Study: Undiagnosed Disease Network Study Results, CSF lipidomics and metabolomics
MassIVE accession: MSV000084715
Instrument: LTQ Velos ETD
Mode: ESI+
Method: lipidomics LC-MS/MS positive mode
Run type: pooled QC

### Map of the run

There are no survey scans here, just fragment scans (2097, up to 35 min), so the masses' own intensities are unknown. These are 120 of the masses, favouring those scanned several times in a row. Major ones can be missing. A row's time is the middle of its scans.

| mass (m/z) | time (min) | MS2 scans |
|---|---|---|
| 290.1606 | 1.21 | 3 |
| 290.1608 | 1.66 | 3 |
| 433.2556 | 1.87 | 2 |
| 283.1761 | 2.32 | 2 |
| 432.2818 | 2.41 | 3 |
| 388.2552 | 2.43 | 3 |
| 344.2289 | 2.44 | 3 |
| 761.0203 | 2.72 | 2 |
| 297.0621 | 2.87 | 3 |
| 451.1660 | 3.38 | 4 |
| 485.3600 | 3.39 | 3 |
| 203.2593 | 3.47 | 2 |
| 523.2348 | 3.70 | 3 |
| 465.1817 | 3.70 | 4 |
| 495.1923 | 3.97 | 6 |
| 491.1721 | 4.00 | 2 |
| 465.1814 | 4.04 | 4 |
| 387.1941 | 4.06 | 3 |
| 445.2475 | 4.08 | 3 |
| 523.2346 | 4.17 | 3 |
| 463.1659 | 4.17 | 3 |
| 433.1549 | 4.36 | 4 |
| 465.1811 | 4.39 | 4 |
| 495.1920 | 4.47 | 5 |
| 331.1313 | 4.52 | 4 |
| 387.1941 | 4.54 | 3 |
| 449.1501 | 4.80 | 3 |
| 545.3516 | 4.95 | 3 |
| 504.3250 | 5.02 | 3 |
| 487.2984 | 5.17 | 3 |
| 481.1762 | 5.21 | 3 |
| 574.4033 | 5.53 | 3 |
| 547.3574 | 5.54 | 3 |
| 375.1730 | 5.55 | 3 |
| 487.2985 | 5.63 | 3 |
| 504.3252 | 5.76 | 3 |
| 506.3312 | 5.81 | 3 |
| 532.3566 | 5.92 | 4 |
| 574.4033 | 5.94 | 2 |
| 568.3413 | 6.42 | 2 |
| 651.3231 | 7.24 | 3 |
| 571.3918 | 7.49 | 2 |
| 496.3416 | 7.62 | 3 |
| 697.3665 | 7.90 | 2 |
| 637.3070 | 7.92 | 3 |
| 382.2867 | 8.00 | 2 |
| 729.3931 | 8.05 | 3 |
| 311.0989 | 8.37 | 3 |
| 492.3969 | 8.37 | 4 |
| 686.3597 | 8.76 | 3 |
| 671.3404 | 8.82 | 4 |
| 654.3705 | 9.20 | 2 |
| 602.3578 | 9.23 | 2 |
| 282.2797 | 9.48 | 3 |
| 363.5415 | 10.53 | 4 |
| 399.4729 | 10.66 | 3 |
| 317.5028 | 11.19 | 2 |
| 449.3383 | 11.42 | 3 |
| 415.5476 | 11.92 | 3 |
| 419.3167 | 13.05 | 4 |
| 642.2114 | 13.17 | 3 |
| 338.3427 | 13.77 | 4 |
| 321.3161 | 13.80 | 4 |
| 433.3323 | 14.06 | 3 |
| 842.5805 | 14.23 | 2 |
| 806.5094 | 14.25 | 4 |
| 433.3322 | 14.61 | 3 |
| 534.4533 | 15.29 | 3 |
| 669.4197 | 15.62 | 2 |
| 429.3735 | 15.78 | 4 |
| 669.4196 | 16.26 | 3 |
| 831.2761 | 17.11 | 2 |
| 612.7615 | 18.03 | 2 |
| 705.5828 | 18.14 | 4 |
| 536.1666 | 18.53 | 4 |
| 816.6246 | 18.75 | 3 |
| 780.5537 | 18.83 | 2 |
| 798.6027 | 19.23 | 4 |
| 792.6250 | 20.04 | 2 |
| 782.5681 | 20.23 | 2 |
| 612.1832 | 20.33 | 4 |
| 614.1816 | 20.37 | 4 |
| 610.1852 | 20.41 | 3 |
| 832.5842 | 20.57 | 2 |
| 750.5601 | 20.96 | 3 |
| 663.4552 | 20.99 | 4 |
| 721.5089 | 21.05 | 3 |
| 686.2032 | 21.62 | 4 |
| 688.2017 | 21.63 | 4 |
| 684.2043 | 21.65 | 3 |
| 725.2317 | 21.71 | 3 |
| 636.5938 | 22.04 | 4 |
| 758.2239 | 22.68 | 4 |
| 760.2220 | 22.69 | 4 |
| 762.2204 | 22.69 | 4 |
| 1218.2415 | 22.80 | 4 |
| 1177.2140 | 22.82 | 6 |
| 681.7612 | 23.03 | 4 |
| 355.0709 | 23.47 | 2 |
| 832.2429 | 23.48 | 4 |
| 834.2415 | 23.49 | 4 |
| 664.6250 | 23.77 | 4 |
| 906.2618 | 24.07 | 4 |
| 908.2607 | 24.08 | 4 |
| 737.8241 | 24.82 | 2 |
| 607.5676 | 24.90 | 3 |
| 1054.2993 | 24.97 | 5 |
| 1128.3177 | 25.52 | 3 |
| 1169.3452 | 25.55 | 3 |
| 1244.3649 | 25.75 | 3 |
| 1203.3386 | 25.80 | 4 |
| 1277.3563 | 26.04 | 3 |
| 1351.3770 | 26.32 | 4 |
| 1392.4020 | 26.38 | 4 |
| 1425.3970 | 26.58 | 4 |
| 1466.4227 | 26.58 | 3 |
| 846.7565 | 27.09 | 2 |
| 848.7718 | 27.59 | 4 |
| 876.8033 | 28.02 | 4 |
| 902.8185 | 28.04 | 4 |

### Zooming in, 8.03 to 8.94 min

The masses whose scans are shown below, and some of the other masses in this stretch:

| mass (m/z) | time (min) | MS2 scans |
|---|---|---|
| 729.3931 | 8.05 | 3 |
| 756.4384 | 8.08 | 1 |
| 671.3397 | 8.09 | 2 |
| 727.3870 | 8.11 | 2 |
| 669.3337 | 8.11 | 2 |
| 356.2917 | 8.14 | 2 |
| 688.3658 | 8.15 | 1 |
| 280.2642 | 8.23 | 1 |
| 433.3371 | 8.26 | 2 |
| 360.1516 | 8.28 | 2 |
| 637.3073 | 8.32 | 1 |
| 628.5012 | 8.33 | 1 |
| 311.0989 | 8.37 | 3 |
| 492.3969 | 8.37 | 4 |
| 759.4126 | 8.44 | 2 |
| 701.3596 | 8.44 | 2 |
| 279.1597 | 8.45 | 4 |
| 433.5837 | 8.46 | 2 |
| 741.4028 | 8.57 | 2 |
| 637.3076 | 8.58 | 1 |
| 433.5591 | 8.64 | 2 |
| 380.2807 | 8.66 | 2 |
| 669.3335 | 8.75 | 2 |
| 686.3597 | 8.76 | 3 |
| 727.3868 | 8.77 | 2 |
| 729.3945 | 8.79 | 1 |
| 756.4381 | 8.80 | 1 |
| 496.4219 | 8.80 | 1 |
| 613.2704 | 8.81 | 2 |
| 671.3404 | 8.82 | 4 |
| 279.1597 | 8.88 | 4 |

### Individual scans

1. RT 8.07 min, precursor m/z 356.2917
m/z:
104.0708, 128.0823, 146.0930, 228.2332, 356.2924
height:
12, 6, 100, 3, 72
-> Ion C19H38N3O3+, likely [M+H]+ of C19H37N3O3; structure open. Estimated probability 0.98.
Ranked candidates for C19H37N3O3 [M+H]+: CCCCCCCCCCCCCC(=O)NC(=N)N(C)CC(=O)OC (in silico) 0.15 | none of these 0.85
Assigned peaks: m/z 104.0708 C4H10NO2+ | m/z 128.0823 C5H10N3O+ | m/z 146.0930 C5H12N3O2+ | m/z 356.2924 C19H38N3O3+ precursor

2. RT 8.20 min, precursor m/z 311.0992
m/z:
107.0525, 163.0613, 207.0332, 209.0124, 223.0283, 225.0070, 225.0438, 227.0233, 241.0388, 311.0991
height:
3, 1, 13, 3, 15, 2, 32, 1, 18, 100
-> Reads as siloxane background ion. Estimated probability 0.95.

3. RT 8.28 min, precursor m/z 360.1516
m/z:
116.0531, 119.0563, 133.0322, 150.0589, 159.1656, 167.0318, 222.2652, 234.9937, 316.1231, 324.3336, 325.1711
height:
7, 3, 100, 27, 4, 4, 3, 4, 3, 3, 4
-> Candidate ion formulas, none certain: C16H27ClN3O2S+ 0.13.

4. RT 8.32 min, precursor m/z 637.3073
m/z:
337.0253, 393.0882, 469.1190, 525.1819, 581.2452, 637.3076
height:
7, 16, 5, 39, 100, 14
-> Losses from the precursor: C4H8 to 581.2452. Candidate ion formulas, none certain: C29H49O15+ 0.85. The first would be C29H48O15 as [M+H]+. Under C29H49O15+: assigned ions: 581.2452 C25H41O15+, 525.1819 C21H33O15+, 469.1190 C17H25O15+, 393.0882 C11H21O15+.

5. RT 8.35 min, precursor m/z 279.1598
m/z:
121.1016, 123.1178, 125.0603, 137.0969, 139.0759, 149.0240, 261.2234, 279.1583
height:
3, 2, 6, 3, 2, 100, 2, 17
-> Tentatively Dibutyl phthalate, CCCCOC(=O)c1ccccc1C(=O)OCCCC or a related isomer (C16H22O4, [M+H]+). Estimated probability 0.51. Class: Benzene and substituted derivatives.
Assigned peaks: m/z 125.0603 C7H9O2+ | m/z 149.0240 C8H5O3+ | m/z 279.1583 C16H23O4+ precursor

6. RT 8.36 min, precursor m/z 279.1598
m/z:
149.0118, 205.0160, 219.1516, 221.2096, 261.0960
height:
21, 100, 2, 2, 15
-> Composition C16H23O4+; not identified further. A better scan would help confirm this. Some main peaks are unassigned, so the spectrum may be mixed.

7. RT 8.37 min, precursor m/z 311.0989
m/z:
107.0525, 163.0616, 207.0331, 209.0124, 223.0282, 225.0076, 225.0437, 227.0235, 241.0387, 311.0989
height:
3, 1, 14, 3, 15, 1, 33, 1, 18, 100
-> Reads as siloxane background ion. Estimated probability 0.95.

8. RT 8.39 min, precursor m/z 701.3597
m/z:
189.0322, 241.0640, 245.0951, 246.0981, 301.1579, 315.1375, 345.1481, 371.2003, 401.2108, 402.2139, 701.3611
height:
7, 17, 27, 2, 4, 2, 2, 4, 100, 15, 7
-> Ion formula probably C35H59O10P2+. Estimated probability 0.75.
Assigned peaks: m/z 189.0322 C7H10O4P+ | m/z 241.0640 C11H14O4P+ | m/z 245.0951 C11H18O4P+ | m/z 301.1579 C15H26O4P+ | m/z 371.2003 C19H32O5P+ | m/z 401.2108 C20H34O6P+ | m/z 701.3611 C35H59O10P2+ precursor

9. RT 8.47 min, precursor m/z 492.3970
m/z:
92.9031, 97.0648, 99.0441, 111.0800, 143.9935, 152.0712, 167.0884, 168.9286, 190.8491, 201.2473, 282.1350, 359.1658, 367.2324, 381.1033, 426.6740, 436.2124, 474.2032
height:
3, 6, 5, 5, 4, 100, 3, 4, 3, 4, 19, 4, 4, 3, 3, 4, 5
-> Low-mass fragments fit 152.0712 C8H10NO2+, 99.0441 C5H7O2+, 97.0648 C6H9O+. Candidate ion formulas, none certain: C30H55NO2P+ 0.09.

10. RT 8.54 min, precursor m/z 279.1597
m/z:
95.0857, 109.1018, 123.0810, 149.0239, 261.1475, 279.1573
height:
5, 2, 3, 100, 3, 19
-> Tentatively Dibutyl phthalate, CCCCOC(=O)c1ccccc1C(=O)OCCCC or a related isomer (C16H22O4, [M+H]+). Estimated probability 0.52.
Assigned peaks: m/z 95.0857 C7H11+ | m/z 149.0239 C8H5O3+ | m/z 279.1573 C16H23O4+ precursor

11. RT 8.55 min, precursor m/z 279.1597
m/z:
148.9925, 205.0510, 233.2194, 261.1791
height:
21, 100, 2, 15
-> Composition C16H23O4+; not identified further. A better scan would help confirm this. Some main peaks are unassigned, so the spectrum may be mixed.

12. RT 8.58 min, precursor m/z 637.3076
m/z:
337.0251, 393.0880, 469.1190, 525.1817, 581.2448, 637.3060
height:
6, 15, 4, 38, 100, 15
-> Formula C29H48O15 ([M+H]+), rings plus double bonds: 6. No structure assigned.
Assigned peaks: m/z 393.0880 C11H21O15+ | m/z 469.1190 C17H25O15+ | m/z 525.1817 C21H33O15+ | m/z 581.2448 C25H41O15+ (loss of C4H8) | m/z 637.3060 C29H49O15+ precursor

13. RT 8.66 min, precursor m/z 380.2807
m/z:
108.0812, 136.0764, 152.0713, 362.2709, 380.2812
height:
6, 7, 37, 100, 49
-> Composition C22H38NO4+; not identified further. Estimated probability 0.99.
Ranked candidates for C22H37NO4 [M+H]+: CCCCCCCCCCCCCC(=O)NCC(O)c1ccc(O)c(O)c1 0.17 | none of these 0.83
Assigned peaks: m/z 108.0812 C7H10N+ | m/z 136.0764 C8H10NO+ | m/z 152.0713 C8H10NO2+ | m/z 362.2709 C22H36NO3+ (loss of H2O) | m/z 380.2812 C22H38NO4+ precursor

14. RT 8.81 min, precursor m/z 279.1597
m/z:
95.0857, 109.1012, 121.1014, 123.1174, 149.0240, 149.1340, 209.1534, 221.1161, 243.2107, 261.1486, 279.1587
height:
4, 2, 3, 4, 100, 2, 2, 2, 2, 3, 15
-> Tentatively Dibutyl phthalate, CCCCOC(=O)c1ccccc1C(=O)OCCCC or a related isomer (C16H22O4, [M+H]+). Estimated probability 0.51. Class: Benzene and substituted derivatives.
Assigned peaks: m/z 149.0240 C8H5O3+ | m/z 279.1587 C16H23O4+ precursor

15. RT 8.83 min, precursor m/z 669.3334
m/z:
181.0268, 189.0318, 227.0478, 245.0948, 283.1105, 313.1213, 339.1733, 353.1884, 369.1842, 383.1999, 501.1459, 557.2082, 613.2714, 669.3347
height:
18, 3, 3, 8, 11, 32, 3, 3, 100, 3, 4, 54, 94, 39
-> Losses from the precursor: C4H8 to 613.2714. Candidate ion formulas, none certain: C34H55O9P2+ 0.17.

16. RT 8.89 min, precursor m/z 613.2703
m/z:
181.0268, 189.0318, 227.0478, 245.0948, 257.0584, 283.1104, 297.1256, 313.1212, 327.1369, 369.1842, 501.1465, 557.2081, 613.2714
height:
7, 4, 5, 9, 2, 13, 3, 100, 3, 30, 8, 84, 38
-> Losses from the precursor: C4H8 to 557.2081. Candidate ion formulas, none certain: C30H47O9P2+ 0.34.

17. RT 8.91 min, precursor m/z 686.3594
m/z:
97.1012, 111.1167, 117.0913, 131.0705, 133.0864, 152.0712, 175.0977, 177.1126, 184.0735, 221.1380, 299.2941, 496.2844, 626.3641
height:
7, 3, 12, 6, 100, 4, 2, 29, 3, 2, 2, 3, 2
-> Low-mass fragments fit 133.0864 C6H13O3+, 131.0705 C6H11O3+, 117.0913 C6H13O2+, 97.1012 C7H13+. Possible markers: 133.0864 (polyethylene glycol unit).

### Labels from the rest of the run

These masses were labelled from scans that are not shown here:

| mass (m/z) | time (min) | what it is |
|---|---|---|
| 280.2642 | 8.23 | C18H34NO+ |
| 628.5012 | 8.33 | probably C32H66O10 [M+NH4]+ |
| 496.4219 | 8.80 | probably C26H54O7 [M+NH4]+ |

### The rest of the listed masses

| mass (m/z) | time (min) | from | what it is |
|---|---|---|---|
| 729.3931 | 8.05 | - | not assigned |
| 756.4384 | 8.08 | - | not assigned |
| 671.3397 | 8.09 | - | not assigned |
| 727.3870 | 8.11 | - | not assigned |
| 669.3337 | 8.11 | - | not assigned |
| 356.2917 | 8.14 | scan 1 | probably C19H37N3O3 [M+H]+ |
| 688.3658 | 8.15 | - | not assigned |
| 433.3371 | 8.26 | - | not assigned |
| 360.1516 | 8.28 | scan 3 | not assigned |
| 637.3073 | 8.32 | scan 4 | not assigned |
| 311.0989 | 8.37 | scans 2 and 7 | probably a siloxane background ion |
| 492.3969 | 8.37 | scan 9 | not assigned |
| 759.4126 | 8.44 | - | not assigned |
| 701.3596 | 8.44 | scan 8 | tentatively C35H59O10P2+ |
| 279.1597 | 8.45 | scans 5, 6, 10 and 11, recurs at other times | tentatively Dibutyl phthalate or an isomer, C16H22O4 [M+H]+, usually a lab contaminant (perhaps background, or a peak's tail) |
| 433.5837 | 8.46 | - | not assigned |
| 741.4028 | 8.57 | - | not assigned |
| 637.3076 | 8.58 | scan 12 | probably C29H48O15 [M+H]+ |
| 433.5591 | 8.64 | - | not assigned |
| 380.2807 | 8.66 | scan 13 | C22H38NO4+ |
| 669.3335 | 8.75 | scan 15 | not assigned |
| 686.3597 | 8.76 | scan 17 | not assigned |
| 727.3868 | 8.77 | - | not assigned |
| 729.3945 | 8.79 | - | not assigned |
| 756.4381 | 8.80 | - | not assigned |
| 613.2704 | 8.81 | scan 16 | not assigned |
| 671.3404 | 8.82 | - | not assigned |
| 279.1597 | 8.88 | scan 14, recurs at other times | tentatively Dibutyl phthalate or an isomer, C16H22O4 [M+H]+, usually a lab contaminant (perhaps background, or a peak's tail) |